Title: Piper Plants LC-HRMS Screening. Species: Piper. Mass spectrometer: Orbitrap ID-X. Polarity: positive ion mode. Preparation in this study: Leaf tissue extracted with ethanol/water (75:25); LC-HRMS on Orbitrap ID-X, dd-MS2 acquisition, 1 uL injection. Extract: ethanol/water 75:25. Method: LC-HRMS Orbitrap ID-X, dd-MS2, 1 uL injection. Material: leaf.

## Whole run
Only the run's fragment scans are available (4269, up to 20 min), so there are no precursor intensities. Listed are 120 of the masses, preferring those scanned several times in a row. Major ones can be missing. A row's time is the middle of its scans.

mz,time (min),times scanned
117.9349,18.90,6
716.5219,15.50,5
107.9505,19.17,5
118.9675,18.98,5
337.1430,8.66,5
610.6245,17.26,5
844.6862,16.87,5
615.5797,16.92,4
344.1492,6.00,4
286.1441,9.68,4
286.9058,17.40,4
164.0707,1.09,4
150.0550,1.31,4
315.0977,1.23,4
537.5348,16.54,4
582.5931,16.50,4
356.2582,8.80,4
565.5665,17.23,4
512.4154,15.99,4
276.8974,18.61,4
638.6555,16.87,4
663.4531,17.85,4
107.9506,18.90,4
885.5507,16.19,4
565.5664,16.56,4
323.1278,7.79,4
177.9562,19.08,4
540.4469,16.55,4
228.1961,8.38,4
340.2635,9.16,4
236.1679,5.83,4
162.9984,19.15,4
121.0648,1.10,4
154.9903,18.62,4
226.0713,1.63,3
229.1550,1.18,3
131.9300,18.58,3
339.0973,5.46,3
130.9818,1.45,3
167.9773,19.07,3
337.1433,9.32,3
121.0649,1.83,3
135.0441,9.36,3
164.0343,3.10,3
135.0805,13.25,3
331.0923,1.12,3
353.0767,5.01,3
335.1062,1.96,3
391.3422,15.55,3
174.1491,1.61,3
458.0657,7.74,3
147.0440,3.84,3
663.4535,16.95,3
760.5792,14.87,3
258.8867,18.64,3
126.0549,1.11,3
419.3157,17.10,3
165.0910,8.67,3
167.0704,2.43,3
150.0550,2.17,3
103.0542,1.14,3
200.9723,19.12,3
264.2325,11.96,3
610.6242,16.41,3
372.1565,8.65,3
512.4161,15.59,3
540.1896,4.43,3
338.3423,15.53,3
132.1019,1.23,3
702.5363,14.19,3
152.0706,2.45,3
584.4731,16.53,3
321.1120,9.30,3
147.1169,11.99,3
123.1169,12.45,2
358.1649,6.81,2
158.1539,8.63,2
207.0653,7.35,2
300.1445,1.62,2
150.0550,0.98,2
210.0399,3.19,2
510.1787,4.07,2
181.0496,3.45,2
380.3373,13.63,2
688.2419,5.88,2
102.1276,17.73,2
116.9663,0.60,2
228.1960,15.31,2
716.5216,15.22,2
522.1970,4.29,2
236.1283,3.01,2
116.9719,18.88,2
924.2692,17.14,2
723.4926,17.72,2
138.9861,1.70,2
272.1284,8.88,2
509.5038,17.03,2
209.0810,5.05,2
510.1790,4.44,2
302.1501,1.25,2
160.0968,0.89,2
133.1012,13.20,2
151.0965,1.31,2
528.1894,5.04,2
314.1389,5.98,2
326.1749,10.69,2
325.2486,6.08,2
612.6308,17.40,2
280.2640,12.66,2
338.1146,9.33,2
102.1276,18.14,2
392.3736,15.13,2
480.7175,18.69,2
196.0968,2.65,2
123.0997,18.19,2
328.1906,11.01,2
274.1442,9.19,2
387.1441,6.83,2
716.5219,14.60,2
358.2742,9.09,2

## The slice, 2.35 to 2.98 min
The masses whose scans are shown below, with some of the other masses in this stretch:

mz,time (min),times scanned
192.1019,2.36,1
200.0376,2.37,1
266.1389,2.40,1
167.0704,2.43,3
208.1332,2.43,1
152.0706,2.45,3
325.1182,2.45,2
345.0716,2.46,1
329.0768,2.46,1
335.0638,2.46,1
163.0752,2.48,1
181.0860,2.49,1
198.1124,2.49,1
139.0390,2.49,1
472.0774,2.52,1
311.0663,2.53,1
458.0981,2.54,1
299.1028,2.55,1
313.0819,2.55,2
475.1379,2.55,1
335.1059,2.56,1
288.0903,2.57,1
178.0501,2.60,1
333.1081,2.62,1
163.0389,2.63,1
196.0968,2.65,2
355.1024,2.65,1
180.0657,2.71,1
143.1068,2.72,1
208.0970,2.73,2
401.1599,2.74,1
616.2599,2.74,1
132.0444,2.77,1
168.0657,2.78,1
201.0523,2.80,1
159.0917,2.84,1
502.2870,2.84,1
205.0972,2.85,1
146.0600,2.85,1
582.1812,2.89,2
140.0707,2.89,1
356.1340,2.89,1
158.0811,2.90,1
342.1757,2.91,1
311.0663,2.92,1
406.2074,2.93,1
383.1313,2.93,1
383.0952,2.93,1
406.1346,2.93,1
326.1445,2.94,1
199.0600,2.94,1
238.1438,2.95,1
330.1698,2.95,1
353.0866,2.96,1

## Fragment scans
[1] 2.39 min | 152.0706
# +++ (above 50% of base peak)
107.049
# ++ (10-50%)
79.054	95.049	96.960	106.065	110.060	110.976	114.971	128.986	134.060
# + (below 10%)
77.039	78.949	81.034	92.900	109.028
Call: Composition C8H10NO2+; not identified further. Estimated probability 1.00.
Peak assignments:
77.039 C6H5+ loss of C2H5NO2
79.054 C6H7+ loss of C2H3NO2
81.034 C5H5O+ loss of C3H5NO
95.049 C6H7O+ loss of C2H3NO
106.065 C7H8N+ loss of CH2O2
107.049 C7H7O+ loss of CH3NO
109.028 C6H5O2+ loss of C2H5N
110.060 C6H8NO+ loss of C2H2O
134.060 C8H8NO+ loss of H2O

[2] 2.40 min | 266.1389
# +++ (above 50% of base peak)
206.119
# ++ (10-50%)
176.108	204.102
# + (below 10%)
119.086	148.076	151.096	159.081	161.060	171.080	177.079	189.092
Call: Composition C14H20NO4+; not identified further. This scan alone may not settle the call.

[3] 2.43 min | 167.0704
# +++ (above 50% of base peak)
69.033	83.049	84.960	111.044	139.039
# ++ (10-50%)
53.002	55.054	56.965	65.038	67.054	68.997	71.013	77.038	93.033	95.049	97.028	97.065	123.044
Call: Likely formula C9H10O3 ([M+H]+, ion C9H11O3+). Estimated probability 0.91.
Peak assignments:
53.002 C3HO+
55.054 C4H7+
65.038 C5H5+
67.054 C5H7+
68.997 C3HO2+ loss of C6H10O
69.033 C4H5O+ loss of C5H6O2
71.013 C3H3O2+ loss of C6H8O
77.038 C6H5+ loss of C3H6O3
83.049 C5H7O+ loss of C4H4O2
93.033 C6H5O+ loss of C3H6O2
95.049 C6H7O+ loss of C3H4O2
97.028 C5H5O2+ loss of C4H6O
97.065 C6H9O+ loss of C3H2O2
111.044 C6H7O2+ loss of C3H4O
123.044 C7H7O2+ loss of C2H4O
139.039 C7H7O3+ loss of C2H4

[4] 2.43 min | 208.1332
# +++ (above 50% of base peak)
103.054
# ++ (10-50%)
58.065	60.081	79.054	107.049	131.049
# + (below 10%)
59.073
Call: Neutral formula C12H17NO2 ([M+H]+); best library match Phenylalanine betaine, SMILES C[N+](C)(C)C(Cc1ccccc1)C(=O)[O-]. A positional isomer or stereoisomer could give the same spectrum. Compound class: Carboxylic acids and derivatives.
Peak assignments:
58.065 C3H8N+
60.081 C3H10N+ protonated trimethylamine
79.054 C6H7+
103.054 C8H7+
107.049 C7H7O+
131.049 C9H7O+

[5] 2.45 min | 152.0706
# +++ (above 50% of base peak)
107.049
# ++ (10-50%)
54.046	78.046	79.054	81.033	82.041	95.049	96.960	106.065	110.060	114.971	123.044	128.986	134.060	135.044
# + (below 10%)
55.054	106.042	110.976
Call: Composition C8H10NO2+; not identified further. Estimated probability 1.00.
Chance of each structure for C8H11NO3 [M+H-H2O]+:
Norepinephrine, NCC(O)c1ccc(O)c(O)c1 (20%)
none of these (80%)
Peak assignments:
55.054 C4H7+ loss of C4H3NO2
78.046 C6H6+•
79.054 C6H7+ loss of C2H3NO2
81.033 C5H5O+ loss of C3H5NO
95.049 C6H7O+ loss of C2H3NO
106.065 C7H8N+ loss of CH2O2
107.049 C7H7O+ loss of CH3NO
110.060 C6H8NO+ loss of C2H2O
123.044 C7H7O2+ loss of CH3N
134.060 C8H8NO+ loss of H2O
135.044 C8H7O2+ loss of NH3

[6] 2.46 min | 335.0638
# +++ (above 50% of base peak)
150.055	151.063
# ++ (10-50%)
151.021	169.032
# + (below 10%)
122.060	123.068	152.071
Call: Likely formula C16H12N2O5 ([M+Na]+, ion C16H12N2NaO5+). Another ion of the same compound would help confirm this. Estimated probability 0.89.
Peak assignments:
122.060 C7H8NO+
150.055 C8H8NO2+
151.063 C8H9NO2+•

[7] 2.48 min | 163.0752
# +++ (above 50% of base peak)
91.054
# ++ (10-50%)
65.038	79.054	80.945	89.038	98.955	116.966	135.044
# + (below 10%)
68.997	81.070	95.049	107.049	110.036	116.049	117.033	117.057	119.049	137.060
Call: Composition C10H11O2+; not identified further. Estimated probability 0.92.
Peak assignments:
65.038 C5H5+ loss of C5H6O2
68.997 C3HO2+ loss of C7H10
79.054 C6H7+ loss of C4H4O2
81.070 C6H9+ loss of C4H2O2
89.038 C7H5+ loss of C3H6O2
91.054 C7H7+ loss of C3H4O2
95.049 C6H7O+ loss of C4H4O
107.049 C7H7O+ loss of C3H4O
117.033 C8H5O+ loss of C2H6O
119.049 C8H7O+ loss of C2H4O
135.044 C8H7O2+ loss of C2H4
137.060 C8H9O2+ loss of C2H2

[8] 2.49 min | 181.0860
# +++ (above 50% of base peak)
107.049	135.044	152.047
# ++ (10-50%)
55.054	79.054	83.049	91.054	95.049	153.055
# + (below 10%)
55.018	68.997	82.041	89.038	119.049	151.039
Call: Composition C10H13O3+; not identified further. Estimated probability 1.00.
Peak assignments:
55.018 C3H3O+
55.054 C4H7+
68.997 C3HO2+
79.054 C6H7+
83.049 C5H7O+ loss of C5H6O2
89.038 C7H5+ loss of C3H8O3
91.054 C7H7+ loss of C3H6O3
95.049 C6H7O+ loss of C4H6O2
107.049 C7H7O+ loss of C3H6O2
119.049 C8H7O+ loss of C2H6O2
135.044 C8H7O2+ loss of C2H6O
151.039 C8H7O3+ loss of C2H6
152.047 C8H8O3+•
153.055 C8H9O3+ loss of C2H4

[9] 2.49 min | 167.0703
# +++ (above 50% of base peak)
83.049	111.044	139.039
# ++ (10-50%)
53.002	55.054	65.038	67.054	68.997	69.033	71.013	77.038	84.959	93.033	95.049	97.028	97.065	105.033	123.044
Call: Likely formula C9H10O3 ([M+H]+, ion C9H11O3+). Estimated probability 0.91.
Peak assignments:
53.002 C3HO+
55.054 C4H7+
65.038 C5H5+
67.054 C5H7+
68.997 C3HO2+ loss of C6H10O
69.033 C4H5O+ loss of C5H6O2
71.013 C3H3O2+ loss of C6H8O
77.038 C6H5+ loss of C3H6O3
83.049 C5H7O+ loss of C4H4O2
93.033 C6H5O+ loss of C3H6O2
95.049 C6H7O+ loss of C3H4O2
97.028 C5H5O2+ loss of C4H6O
97.065 C6H9O+ loss of C3H2O2
105.033 C7H5O+ loss of C2H6O2
111.044 C6H7O2+ loss of C3H4O
123.044 C7H7O2+ loss of C2H4O
139.039 C7H7O3+ loss of C2H4

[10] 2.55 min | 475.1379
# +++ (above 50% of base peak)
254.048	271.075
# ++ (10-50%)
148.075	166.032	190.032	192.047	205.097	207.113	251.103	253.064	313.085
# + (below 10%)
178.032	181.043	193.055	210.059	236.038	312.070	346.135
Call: Mass differences fit C6H10O5 to 313.085. Ranked ion formulas (unconfirmed): C19H27N2O10S+, score 0.71. The first would be C19H26N2O10S as [M+H]+. If C19H27N2O10S+: peaks explained: 313.085 C13H17N2O5S+, 312.070 C13H14NO8+, 271.075 C11H15N2O4S+, 254.048 C11H12NO4S+, 251.103 C12H15N2O4+, 236.038 C11H10NO3S+, 210.059 C10H12NO2S+, 207.113 C11H15N2O2+, 205.097 C11H13N2O2+, 192.047 C10H10NOS+, 190.032 C10H8NOS+, 181.043 C8H9N2OS+, 178.032 C9H8NOS+, 166.032 C8H8NOS+, 148.075 C9H10NO+.

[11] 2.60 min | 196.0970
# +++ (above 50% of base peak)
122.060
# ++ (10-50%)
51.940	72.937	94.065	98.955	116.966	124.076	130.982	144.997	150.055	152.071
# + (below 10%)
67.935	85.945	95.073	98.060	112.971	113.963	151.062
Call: Composition C10H14NO3+; not identified further. Estimated probability 0.99.
Chance of each structure for C10H13NO3 [M+H]+:
1-ethoxy-6-methyl-1,3-dihydrofuro[3,4-c]pyridin-7-ol, CCOC1OCc2cnc(C)c(O)c21 (10%)
none of these (90%)
Peak assignments:
94.065 C6H8N+
98.060 C5H8NO+ loss of C5H6O2
122.060 C7H8NO+ loss of C3H6O2
124.076 C7H10NO+ loss of C3H4O2
150.055 C8H8NO2+ loss of C2H6O
152.071 C8H10NO2+ loss of C2H4O

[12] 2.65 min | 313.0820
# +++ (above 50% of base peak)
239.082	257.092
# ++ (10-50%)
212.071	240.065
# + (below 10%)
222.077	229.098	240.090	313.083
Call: Likely formula C16H12N2O5 ([M+H]+, ion C16H13N2O5+). Estimated probability 0.93.
Peak assignments:
212.071 C13H10NO2+
229.098 C13H13N2O2+ loss of C3O3
239.082 C14H11N2O2+ loss of C2H2O3
240.065 C14H10NO3+ loss of C2H3NO2
257.092 C14H13N2O3+ loss of C2O2
313.083 precursor

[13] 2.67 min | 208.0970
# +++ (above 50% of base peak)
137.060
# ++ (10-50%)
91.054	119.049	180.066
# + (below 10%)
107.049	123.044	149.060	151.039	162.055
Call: Composition C11H14NO3+; not identified further. Estimated probability 1.00. Likely class: Phenols.
Peak assignments:
91.054 C7H7+
107.049 C7H7O+
119.049 C8H7O+ loss of C3H7NO2
123.044 C7H7O2+ loss of C4H7NO
137.060 C8H9O2+ loss of C3H5NO
149.060 C9H9O2+ loss of C2H5NO
151.039 C8H7O3+ loss of C3H7N
162.055 C9H8NO2+ loss of C2H6O
180.066 C9H10NO3+ loss of C2H4

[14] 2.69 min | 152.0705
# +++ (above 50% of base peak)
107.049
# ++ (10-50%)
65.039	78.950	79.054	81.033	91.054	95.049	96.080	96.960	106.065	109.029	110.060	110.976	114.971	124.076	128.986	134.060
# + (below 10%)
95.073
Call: Composition C8H10NO2+; not identified further. Estimated probability 1.00.
Peak assignments:
65.039 C5H5+ loss of C3H5NO2
79.054 C6H7+ loss of C2H3NO2
81.033 C5H5O+ loss of C3H5NO
91.054 C7H7+ loss of CH3NO2
95.049 C6H7O+ loss of C2H3NO
96.080 C6H10N+ loss of C2O2
106.065 C7H8N+ loss of CH2O2
107.049 C7H7O+ loss of CH3NO
109.029 C6H5O2+ loss of C2H5N
110.060 C6H8NO+ loss of C2H2O
124.076 C7H10NO+ loss of CO
134.060 C8H8NO+ loss of H2O

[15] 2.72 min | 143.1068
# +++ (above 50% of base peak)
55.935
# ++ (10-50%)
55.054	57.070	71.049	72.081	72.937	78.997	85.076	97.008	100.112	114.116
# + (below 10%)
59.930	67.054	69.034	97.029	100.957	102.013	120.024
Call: Composition C8H15O2+; not identified further. Some main peaks are unassigned, so the spectrum may be mixed.

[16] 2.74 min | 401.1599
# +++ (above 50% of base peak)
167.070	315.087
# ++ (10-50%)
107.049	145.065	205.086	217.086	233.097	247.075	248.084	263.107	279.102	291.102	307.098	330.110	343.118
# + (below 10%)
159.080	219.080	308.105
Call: Composition C22H25O7+; not identified further. Estimated probability 1.00.
Peak assignments:
107.049 C7H7O+
145.065 C10H9O+
159.080 C11H11O+
167.070 C9H11O3+
205.086 C12H13O3+
217.086 C13H13O3+
219.080 C16H11O+
248.084 C17H12O2+•
263.107 C18H15O2+
279.102 C18H15O3+
315.087 C17H15O6+ loss of C5H10O
330.110 C18H18O6+•
343.118 C19H19O6+ loss of C3H6O

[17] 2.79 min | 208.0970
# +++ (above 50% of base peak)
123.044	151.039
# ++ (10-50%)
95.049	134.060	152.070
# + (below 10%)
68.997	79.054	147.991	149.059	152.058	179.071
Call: Composition C11H14NO3+; not identified further. Estimated probability 0.99.
Peak assignments:
68.997 C3HO2+
79.054 C6H7+
95.049 C6H7O+
123.044 C7H7O2+ loss of C4H7NO
134.060 C8H8NO+ loss of C3H6O2
149.059 C9H9O2+ loss of C2H5NO
151.039 C8H7O3+ loss of C3H7N
152.070 C8H10NO2+ loss of C3H4O
179.071 C10H11O3+ loss of CH3N

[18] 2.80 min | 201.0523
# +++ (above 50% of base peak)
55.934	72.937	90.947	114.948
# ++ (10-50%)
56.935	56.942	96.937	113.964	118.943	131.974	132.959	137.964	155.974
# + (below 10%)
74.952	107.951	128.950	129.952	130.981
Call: Composition C10H10NaO3+; not identified further. Another ion of the same compound would help confirm this. Some main peaks are unassigned, so the spectrum may be mixed.

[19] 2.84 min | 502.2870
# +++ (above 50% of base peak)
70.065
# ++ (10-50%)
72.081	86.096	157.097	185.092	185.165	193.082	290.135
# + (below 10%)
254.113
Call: Likely formula C22H39N5O8 ([M+H]+, ion C22H40N5O8+). Estimated probability 0.98. Likely class: Polypeptides.
Peak assignments:
70.065 C4H8N+
72.081 C4H10N+
86.096 C5H12N+
157.097 C7H13N2O2+
185.092 C8H13N2O3+
185.165 C10H21N2O+
193.082 C6H13N2O5+
254.113 C11H16N3O4+

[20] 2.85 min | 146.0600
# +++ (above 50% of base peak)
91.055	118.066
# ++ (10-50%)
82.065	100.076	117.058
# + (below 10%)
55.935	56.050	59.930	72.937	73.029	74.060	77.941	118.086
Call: Composition C9H8NO+; not identified further. Possibly formed in the source. Estimated probability 0.99.
Peak assignments:
91.055 C7H7+ loss of C2HNO
117.058 C8H7N+•
118.066 C8H8N+ loss of CO

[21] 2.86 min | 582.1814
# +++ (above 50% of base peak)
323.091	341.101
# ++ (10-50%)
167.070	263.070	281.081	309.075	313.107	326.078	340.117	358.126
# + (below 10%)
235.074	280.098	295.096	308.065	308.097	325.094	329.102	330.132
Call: Ion formula probably C26H32NO14+. Estimated probability 0.76.
Peak assignments:
167.070 C9H11O3+
235.074 C16H11O2+
263.070 C17H11O3+
281.081 C17H13O4+
295.096 C18H15O4+
308.097 C11H18NO9+
309.075 C18H13O5+
313.107 C18H17O5+
323.091 C19H15O5+
326.078 C18H14O6+•
329.102 C18H17O6+
330.132 C18H20NO5+
340.117 C19H18NO5+
341.101 C19H17O6+
358.126 C19H20NO6+

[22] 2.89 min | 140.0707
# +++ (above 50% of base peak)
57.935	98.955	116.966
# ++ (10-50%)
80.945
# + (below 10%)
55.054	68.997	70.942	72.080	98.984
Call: Ion formula probably C7H10NO2+. Another ion of the same compound would help confirm this. Some main peaks are unassigned, so the spectrum may be mixed.

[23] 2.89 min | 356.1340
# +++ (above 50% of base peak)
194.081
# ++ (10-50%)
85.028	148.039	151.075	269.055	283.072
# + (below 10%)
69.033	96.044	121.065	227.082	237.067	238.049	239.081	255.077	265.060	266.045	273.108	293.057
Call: Composition C16H22NO8+; not identified further. Estimated probability 0.91.
Chance of each structure for C16H21NO8 [M+H]+:
OCC1OC(OCC2COC(c3ccccc3O)=N2)C(O)C(O)C1O (10%)
OCC1COC(c2ccccc2OC2OC(CO)C(O)C(O)C2O)=N1 (5%)
none of these (85%)
Peak assignments:
69.033 C4H5O+
85.028 C4H5O2+
96.044 C5H6NO+
121.065 C8H9O+
148.039 C8H6NO2+
151.075 C9H11O2+
194.081 C10H12NO3+
238.049 C14H8NO3+

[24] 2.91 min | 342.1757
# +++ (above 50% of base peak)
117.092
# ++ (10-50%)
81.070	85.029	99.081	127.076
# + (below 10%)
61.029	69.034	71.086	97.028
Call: Likely formula C13H24O9 ([M+NH4]+, ion C13H28NO9+). Estimated probability 0.98. Likely class: Fatty Acyls.
Peak assignments:
61.029 C2H5O2+
69.034 C4H5O+
71.086 C5H11+
81.070 C6H9+
85.029 C4H5O2+
97.028 C5H5O2+
99.081 C6H11O+
117.092 C6H13O2+
127.076 C7H11O2+

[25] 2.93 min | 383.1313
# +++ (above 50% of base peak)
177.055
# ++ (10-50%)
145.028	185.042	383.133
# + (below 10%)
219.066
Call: Likely formula C16H24O9 ([M+Na]+, ion C16H24NaO9+). Another ion of the same compound would help confirm this. Estimated probability 0.88.
Peak assignments:
145.028 C9H5O2+
177.055 C10H9O3+
185.042 C6H10NaO5+
383.133 precursor

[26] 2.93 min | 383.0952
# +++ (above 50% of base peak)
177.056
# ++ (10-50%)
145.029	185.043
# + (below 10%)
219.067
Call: Ion formula probably C15H20NaO10+. Another ion of the same compound would help confirm this.

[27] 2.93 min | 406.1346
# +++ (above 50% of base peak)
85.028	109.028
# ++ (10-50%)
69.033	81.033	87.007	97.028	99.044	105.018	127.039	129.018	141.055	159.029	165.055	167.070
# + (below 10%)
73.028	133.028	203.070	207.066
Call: Likely formula C16H20O11 ([M+NH4]+, ion C16H24NO11+). Estimated probability 0.96. Likely class: Organooxygen compounds.
Chance of each structure for C16H20O11 [M+NH4]+:
COc1cc(OC2OC(COC(=O)CC(=O)O)C(O)C(O)C2O)ccc1O (in silico) (13%)
none of these (87%)
Peak assignments:
69.033 C4H5O+
73.028 C3H5O2+
81.033 C5H5O+
85.028 C4H5O2+
87.007 C3H3O3+
97.028 C5H5O2+
99.044 C5H7O2+
105.018 C3H5O4+
109.028 C6H5O2+
127.039 C6H7O3+
129.018 C5H5O4+
133.028 C8H5O2+
141.055 C7H9O3+
159.029 C6H7O5+
165.055 C9H9O3+
167.070 C9H11O3+
203.070 C12H11O3+
207.066 C11H11O4+

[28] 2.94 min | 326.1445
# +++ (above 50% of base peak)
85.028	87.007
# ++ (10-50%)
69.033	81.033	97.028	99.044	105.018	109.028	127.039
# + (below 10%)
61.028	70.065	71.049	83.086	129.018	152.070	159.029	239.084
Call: Composition C12H24NO9+; not identified further. Estimated probability 1.00. Likely class: Organooxygen compounds.
Peak assignments:
61.028 C2H5O2+
69.033 C4H5O+
71.049 C4H7O+
81.033 C5H5O+
83.086 C6H11+
85.028 C4H5O2+
87.007 C3H3O3+
97.028 C5H5O2+
99.044 C5H7O2+
105.018 C3H5O4+
109.028 C6H5O2+
127.039 C6H7O3+
129.018 C5H5O4+
152.070 C8H10NO2+
159.029 C6H7O5+

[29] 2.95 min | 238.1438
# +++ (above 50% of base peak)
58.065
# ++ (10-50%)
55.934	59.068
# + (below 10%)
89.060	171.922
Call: Likely formula C13H19NO3 ([M+H]+, ion C13H20NO3+). Estimated probability 0.75.
Peak assignments:
58.065 C3H8N+

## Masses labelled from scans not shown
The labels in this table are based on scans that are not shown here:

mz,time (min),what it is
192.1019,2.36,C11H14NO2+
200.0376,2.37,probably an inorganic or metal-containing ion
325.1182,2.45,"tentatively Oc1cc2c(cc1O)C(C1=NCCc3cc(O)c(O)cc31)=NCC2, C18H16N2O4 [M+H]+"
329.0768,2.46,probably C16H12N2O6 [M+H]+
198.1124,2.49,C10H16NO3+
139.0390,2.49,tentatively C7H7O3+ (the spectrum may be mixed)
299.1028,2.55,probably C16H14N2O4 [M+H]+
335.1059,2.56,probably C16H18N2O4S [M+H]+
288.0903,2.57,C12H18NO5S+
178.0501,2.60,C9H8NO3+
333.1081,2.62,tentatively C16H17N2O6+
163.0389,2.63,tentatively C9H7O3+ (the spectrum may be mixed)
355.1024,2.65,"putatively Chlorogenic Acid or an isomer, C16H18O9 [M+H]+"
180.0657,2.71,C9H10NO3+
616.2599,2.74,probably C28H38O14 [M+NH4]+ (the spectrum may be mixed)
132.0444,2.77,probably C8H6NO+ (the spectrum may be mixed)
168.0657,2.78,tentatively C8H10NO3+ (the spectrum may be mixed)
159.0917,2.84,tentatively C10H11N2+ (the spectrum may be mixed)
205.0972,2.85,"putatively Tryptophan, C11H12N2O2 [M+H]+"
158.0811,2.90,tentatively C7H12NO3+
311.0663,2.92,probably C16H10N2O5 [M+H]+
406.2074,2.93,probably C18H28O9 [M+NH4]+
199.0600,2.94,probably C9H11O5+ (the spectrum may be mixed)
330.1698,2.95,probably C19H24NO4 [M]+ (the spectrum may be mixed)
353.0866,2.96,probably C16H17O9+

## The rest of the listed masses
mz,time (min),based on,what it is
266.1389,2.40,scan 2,probably C14H20NO4+
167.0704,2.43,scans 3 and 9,probably C9H10O3 [M+H]+
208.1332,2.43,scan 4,"putatively Phenylalanine betaine, C12H17NO2 [M+H]+"
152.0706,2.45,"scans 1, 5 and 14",C8H10NO2+
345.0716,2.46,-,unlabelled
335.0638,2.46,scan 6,probably C16H12N2O5 [M+Na]+
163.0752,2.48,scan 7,C10H11O2+
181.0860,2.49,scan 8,C10H13O3+
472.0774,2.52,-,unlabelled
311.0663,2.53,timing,probably [M+H-H2O]+ of the molecule that gives 329.0768 (C16H12N2O6)
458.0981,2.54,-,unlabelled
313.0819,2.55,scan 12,probably C16H12N2O5 [M+H]+
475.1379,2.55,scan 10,unlabelled
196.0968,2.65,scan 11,C10H14NO3+
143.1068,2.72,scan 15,probably C8H15O2+ (the spectrum may be mixed)
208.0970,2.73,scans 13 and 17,C11H14NO3+
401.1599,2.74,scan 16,C22H25O7+
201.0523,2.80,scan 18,probably C10H10NaO3+ (the spectrum may be mixed)
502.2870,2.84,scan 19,probably C22H39N5O8 [M+H]+
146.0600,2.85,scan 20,C9H8NO+
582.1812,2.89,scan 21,tentatively C26H32NO14+
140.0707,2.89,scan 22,tentatively C7H10NO2+ (the spectrum may be mixed)
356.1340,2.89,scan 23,C16H22NO8+
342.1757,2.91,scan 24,probably C13H24O9 [M+NH4]+
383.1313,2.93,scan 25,probably C16H24O9 [M+Na]+
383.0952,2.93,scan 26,tentatively C15H20NaO10+
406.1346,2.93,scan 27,probably C16H20O11 [M+NH4]+
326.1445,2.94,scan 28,C12H24NO9+
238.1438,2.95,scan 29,probably C13H19NO3 [M+H]+

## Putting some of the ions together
- At 2.46 min, 2 masses probably come from one molecule, C16H12N2O6: 329.0768 [M+H]+ and 311.0663 [M+H-H2O]+.